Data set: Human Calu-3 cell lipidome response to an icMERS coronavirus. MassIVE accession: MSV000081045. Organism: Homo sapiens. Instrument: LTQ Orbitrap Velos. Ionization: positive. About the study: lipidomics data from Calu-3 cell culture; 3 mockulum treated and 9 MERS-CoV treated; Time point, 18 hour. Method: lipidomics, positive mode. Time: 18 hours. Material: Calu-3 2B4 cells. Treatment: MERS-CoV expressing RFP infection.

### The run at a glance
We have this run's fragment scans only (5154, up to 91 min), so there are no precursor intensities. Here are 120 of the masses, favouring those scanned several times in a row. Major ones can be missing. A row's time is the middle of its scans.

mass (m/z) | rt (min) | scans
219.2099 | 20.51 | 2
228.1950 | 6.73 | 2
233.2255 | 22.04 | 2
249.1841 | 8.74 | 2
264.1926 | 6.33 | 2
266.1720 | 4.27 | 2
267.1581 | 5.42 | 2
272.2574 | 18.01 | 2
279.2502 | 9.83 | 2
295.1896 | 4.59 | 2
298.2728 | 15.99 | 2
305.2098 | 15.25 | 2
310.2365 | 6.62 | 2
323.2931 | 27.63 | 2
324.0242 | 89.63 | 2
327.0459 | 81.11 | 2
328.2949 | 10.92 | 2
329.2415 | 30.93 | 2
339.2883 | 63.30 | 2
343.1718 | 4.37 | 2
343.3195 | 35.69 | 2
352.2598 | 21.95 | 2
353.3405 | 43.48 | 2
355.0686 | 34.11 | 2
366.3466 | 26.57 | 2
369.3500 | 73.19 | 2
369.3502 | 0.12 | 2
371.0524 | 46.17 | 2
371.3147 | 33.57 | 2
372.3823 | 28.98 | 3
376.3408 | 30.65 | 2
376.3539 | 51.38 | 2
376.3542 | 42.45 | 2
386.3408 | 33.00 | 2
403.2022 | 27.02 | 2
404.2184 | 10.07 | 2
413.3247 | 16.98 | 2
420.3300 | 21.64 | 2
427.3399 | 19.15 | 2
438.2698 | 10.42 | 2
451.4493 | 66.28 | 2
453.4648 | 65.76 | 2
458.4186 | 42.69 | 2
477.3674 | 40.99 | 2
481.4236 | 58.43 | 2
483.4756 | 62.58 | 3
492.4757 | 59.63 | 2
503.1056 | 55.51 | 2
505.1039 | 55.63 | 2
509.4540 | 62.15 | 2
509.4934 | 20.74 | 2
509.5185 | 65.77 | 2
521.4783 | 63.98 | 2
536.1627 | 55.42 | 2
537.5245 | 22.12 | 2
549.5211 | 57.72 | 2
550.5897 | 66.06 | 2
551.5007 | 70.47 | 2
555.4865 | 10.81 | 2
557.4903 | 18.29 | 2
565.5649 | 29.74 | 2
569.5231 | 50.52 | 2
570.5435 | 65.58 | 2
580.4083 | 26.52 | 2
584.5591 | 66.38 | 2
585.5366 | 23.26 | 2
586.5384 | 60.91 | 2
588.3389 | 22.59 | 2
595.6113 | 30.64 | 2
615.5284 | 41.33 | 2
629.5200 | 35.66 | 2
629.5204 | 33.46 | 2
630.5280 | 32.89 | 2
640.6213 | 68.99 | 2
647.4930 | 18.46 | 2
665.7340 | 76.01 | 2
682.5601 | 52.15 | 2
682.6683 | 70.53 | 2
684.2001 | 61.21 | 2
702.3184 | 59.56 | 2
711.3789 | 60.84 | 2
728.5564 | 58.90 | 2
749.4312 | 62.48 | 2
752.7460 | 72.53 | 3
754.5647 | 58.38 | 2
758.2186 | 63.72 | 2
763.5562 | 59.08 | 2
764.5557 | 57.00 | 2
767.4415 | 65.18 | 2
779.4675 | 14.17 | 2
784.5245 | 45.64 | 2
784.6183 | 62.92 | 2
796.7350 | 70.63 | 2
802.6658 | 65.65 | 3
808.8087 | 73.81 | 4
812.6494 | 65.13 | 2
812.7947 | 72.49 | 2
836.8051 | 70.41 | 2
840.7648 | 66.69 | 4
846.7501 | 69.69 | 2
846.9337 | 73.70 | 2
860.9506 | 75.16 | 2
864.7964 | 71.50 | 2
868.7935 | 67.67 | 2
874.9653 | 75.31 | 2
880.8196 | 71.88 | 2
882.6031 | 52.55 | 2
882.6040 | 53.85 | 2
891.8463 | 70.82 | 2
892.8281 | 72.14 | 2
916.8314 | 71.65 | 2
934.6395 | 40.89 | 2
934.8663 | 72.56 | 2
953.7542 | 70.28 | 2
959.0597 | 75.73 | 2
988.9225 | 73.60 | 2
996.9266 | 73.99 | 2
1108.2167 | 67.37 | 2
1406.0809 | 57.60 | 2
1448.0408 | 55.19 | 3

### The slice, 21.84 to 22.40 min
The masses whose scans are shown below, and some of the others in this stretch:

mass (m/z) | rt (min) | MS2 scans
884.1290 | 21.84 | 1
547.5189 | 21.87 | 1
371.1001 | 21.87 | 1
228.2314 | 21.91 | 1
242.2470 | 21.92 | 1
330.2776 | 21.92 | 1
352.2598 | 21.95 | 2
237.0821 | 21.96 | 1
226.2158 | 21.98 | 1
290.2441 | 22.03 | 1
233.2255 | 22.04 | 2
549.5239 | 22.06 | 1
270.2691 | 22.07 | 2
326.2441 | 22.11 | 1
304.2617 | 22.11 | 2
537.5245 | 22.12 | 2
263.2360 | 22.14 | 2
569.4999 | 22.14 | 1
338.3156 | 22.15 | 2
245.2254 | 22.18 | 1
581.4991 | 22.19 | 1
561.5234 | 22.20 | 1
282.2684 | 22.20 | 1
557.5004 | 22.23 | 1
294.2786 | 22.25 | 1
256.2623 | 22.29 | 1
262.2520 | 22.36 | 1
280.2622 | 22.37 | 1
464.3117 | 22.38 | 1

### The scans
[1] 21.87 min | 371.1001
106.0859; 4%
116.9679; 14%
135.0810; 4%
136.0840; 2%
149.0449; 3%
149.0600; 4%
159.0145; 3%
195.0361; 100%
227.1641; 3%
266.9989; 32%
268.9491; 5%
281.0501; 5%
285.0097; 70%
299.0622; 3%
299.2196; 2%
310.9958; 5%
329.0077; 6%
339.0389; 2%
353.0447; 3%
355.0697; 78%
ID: Reads as siloxane background ion. Confidence 0.95.

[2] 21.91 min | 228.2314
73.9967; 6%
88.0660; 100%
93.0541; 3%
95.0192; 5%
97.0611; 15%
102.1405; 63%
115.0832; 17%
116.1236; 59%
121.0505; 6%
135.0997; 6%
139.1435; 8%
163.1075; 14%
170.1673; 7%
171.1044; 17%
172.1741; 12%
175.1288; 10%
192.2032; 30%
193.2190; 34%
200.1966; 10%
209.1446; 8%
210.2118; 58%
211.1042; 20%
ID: Best ion formula, uncertain: C14H30NO+. This scan alone may not settle the call. Some main peaks are unassigned, so the spectrum may be mixed.

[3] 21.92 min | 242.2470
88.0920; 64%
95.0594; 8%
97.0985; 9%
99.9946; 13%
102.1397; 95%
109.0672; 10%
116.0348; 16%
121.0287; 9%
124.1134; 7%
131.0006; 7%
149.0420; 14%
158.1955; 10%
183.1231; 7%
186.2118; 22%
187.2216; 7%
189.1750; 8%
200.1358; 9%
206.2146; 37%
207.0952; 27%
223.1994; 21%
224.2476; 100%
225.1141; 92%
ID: Best ion formula, uncertain: C15H32NO+. Some main peaks are unassigned, so the spectrum may be mixed.

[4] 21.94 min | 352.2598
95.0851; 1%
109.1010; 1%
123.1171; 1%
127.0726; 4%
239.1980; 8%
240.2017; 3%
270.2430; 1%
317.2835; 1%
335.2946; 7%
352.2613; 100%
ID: The ion is C22H35NNaO+. Another ion of the same compound would help confirm this.

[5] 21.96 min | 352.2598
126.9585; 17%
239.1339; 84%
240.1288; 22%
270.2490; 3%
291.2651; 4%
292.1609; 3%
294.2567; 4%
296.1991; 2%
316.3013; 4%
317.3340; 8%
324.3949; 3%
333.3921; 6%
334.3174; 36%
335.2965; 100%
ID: The ion is C22H35NNaO+. Another ion of the same compound would help confirm this. Some main peaks are unassigned, so the spectrum may be mixed.

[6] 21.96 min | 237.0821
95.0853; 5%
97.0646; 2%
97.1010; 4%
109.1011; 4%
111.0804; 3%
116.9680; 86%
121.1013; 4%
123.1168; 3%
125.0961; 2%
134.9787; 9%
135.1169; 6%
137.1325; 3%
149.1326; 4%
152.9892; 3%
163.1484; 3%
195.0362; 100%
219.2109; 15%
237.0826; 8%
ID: Reads as inorganic or metal-containing ion. Confidence 0.93.

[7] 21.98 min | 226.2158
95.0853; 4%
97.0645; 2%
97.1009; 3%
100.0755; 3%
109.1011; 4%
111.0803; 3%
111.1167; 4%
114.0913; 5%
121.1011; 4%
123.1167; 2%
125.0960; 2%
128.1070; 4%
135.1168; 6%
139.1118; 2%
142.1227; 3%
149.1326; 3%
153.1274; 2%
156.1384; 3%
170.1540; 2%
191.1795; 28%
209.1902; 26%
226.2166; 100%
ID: The ion is C14H28NO+. Confidence 0.92.
Peak assignments:
m/z 95.0853 C7H11+
m/z 97.0645 C6H9O+
m/z 97.1009 C7H13+
m/z 100.0755 C5H10NO+
m/z 109.1011 C8H13+
m/z 111.0803 C7H11O+
m/z 111.1167 C8H15+
m/z 114.0913 C6H12NO+
m/z 121.1011 C9H13+
m/z 123.1167 C9H15+
m/z 125.0960 C8H13O+
m/z 128.1070 C7H14NO+ loss of C7H14
m/z 139.1118 C9H15O+ loss of C5H13N
m/z 142.1227 C8H16NO+ loss of C6H12
m/z 149.1326 C11H17+
m/z 153.1274 C10H17O+ loss of C4H11N
m/z 156.1384 C9H18NO+ loss of C5H10
m/z 170.1540 C10H20NO+ loss of C4H8
m/z 191.1795 C14H23+ loss of H2O + NH3
m/z 209.1902 C14H25O+ loss of NH3
m/z 226.2166 C14H28NO+ precursor

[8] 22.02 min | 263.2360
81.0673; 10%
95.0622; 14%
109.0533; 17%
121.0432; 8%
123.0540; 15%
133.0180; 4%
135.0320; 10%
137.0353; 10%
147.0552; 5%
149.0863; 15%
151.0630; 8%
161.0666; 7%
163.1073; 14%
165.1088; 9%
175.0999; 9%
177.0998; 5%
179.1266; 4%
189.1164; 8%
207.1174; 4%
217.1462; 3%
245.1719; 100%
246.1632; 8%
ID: Best ion formula, uncertain: C18H31O+. This scan alone may not settle the call. Some main peaks are unassigned, so the spectrum may be mixed.

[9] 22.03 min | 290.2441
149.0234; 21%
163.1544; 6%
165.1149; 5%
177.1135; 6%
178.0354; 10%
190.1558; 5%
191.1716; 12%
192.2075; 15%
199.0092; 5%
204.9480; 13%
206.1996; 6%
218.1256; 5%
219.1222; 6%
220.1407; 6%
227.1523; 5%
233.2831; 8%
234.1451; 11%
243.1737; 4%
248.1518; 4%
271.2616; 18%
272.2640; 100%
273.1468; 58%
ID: The ion is C17H33NNaO+. Another ion of the same compound would help confirm this. Some main peaks are unassigned, so the spectrum may be mixed.

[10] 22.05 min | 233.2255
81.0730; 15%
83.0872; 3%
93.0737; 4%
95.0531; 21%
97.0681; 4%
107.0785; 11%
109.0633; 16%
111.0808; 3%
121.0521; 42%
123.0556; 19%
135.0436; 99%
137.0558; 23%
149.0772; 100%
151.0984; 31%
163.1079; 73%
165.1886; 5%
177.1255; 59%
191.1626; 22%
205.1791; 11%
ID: The ion is C17H29+. This scan alone may not settle the call. Some main peaks are unassigned, so the spectrum may be mixed.

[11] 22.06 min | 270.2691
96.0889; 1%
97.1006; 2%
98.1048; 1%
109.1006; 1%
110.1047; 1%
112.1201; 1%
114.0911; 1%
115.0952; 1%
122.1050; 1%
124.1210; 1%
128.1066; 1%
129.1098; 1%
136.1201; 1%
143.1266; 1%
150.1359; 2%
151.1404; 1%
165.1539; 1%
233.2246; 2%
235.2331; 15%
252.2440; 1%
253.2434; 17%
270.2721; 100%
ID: Precursor loses NH3 to 253.2434, H2O + NH3 to 235.2331.

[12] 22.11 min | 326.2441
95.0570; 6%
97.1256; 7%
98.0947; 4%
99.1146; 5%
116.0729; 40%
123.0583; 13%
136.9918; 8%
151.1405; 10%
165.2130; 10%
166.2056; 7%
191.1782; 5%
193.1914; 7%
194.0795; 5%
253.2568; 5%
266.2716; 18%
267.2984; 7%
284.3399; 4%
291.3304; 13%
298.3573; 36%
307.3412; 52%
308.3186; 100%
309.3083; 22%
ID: The ion is C20H33NNaO+. Another ion of the same compound would help confirm this. Some main peaks are unassigned, so the spectrum may be mixed.

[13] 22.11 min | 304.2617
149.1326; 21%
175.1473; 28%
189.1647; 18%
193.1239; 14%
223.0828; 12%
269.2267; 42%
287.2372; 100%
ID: The ion is C20H34NO+. Confidence 1.00.
Peak assignments:
m/z 149.1326 C11H17+
m/z 175.1473 C13H19+
m/z 189.1647 C14H21+
m/z 269.2267 C20H29+ loss of H2O + NH3
m/z 287.2372 C20H31O+ loss of NH3

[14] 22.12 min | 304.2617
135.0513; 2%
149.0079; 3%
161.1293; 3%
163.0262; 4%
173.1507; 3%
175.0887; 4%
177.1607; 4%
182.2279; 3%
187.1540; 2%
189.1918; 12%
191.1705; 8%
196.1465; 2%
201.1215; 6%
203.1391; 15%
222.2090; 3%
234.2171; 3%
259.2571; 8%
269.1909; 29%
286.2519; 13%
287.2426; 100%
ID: Best ion formula, uncertain: C20H34NO+. Some main peaks are unassigned, so the spectrum may be mixed.

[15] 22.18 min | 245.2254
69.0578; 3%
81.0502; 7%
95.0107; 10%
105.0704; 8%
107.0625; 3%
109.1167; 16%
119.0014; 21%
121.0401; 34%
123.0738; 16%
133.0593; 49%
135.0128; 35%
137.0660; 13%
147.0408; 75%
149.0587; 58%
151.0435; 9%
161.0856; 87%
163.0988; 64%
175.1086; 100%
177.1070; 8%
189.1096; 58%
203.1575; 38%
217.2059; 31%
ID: Best ion formula, uncertain: C18H29+. Another ion of the same compound would help confirm this. Some main peaks are unassigned, so the spectrum may be mixed.

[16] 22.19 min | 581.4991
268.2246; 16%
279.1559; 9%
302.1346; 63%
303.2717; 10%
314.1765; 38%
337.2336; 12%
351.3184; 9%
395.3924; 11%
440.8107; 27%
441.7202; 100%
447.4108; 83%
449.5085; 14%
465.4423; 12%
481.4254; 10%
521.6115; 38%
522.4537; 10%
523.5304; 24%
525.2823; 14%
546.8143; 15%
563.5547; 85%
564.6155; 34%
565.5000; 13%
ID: Best ion formula, uncertain: C36H66N2NaO2+. Another ion of the same compound would help confirm this.

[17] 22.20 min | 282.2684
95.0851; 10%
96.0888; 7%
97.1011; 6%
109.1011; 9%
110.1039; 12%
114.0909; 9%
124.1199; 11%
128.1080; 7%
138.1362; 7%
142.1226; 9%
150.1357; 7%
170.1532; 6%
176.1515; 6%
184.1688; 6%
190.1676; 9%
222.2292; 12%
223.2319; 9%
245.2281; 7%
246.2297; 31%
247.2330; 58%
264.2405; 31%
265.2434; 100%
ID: Precursor loses NH3 to 265.2434, H2O + NH3 to 247.2330.

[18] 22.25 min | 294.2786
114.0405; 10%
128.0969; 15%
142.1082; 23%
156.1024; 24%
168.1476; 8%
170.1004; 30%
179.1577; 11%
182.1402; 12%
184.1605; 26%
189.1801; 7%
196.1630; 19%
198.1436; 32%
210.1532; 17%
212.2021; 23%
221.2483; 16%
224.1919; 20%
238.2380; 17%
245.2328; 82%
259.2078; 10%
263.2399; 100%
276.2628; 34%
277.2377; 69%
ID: Not annotated.

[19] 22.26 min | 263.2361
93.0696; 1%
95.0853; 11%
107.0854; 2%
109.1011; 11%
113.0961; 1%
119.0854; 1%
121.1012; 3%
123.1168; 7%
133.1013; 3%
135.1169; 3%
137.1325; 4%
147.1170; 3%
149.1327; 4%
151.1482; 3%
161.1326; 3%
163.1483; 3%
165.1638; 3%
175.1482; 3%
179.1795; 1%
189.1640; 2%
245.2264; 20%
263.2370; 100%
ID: The ion is C18H31O+. Confidence 1.00.
Peak assignments:
m/z 93.0696 C7H9+
m/z 95.0853 C7H11+
m/z 107.0854 C8H11+
m/z 109.1011 C8H13+
m/z 113.0961 C7H13O+
m/z 119.0854 C9H11+
m/z 121.1012 C9H13+
m/z 123.1168 C9H15+
m/z 133.1013 C10H13+
m/z 135.1169 C10H15+
m/z 137.1325 C10H17+
m/z 147.1170 C11H15+
m/z 149.1327 C11H17+
m/z 151.1482 C11H19+
m/z 161.1326 C12H17+
m/z 163.1483 C12H19+
m/z 165.1638 C12H21+ loss of C6H10O
m/z 175.1482 C13H19+ loss of C5H12O
m/z 179.1795 C13H23+ loss of C5H8O
m/z 189.1640 C14H21+ loss of C4H10O
m/z 245.2264 C18H29+ loss of H2O
m/z 263.2370 C18H31O+ precursor

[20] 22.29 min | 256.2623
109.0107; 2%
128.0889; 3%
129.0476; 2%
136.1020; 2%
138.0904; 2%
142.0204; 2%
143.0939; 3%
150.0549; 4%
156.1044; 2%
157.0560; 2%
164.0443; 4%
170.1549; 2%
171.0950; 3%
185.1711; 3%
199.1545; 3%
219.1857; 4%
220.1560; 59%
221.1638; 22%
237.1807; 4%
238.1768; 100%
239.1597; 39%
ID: Best ion formula, uncertain: C16H34NO+. Some main peaks are unassigned, so the spectrum may be mixed.

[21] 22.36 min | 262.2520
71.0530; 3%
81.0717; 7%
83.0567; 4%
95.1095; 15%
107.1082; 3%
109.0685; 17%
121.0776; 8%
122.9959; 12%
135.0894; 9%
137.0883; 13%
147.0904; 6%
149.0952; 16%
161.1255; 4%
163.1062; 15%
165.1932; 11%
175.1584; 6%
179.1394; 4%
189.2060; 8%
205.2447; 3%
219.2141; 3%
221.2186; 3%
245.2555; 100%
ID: The ion is C18H32N+. This scan alone may not settle the call. Some main peaks are unassigned, so the spectrum may be mixed.

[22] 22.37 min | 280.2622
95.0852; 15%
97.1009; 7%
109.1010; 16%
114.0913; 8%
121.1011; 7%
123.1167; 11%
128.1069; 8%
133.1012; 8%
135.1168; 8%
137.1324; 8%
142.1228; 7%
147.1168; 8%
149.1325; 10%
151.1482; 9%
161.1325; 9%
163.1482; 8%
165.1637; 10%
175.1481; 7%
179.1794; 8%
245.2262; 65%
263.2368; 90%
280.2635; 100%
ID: The ion is C18H34NO+. Confidence 1.00.
Peak assignments:
m/z 95.0852 C7H11+
m/z 97.1009 C7H13+
m/z 109.1010 C8H13+
m/z 114.0913 C6H12NO+
m/z 121.1011 C9H13+
m/z 123.1167 C9H15+
m/z 128.1069 C7H14NO+
m/z 133.1012 C10H13+
m/z 135.1168 C10H15+
m/z 137.1324 C10H17+
m/z 142.1228 C8H16NO+
m/z 147.1168 C11H15+
m/z 149.1325 C11H17+
m/z 151.1482 C11H19+
m/z 163.1482 C12H19+
m/z 165.1637 C12H21+
m/z 179.1794 C13H23+
m/z 245.2262 C18H29+ loss of H2O + NH3
m/z 263.2368 C18H31O+ loss of NH3
m/z 280.2635 C18H34NO+ precursor

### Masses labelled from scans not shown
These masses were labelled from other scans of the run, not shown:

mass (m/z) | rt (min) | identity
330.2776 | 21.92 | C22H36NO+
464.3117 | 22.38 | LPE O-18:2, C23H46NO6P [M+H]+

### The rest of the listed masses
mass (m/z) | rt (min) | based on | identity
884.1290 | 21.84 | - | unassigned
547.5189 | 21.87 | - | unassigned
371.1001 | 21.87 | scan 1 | probably a siloxane background ion
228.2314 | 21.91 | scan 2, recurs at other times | tentatively C14H30NO+ (the spectrum may be mixed) (perhaps background, or a peak's tail)
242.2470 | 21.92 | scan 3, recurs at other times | tentatively C15H32NO+ (the spectrum may be mixed) (perhaps background, or a peak's tail)
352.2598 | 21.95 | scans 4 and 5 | probably C22H35NNaO+
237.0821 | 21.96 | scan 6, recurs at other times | probably an inorganic or metal-containing ion (perhaps background, or a peak's tail)
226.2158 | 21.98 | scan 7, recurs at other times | C14H28NO+ (perhaps background, or a peak's tail)
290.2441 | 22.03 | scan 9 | probably C17H33NNaO+ (the spectrum may be mixed)
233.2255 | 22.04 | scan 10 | probably C17H29+ (the spectrum may be mixed)
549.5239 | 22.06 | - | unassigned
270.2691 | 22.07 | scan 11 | unassigned
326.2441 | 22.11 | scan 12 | probably C20H33NNaO+ (the spectrum may be mixed)
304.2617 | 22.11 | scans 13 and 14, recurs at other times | C20H34NO+ (perhaps background, or a peak's tail)
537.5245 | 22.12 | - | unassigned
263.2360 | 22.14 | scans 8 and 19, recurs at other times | tentatively C18H31O+ (the spectrum may be mixed) (perhaps background, or a peak's tail)
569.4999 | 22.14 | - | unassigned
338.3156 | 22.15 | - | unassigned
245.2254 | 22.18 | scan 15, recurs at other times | tentatively C18H29+ (the spectrum may be mixed) (perhaps background, or a peak's tail)
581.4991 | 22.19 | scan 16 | tentatively C36H66N2NaO2+
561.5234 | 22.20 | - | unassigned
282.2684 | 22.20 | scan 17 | unassigned
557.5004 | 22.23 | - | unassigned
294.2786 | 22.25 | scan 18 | unassigned
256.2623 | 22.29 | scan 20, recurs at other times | tentatively C16H34NO+ (the spectrum may be mixed) (perhaps background, or a peak's tail)
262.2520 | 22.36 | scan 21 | probably C18H32N+ (the spectrum may be mixed)
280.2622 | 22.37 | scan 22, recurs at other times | C18H34NO+ (perhaps background, or a peak's tail)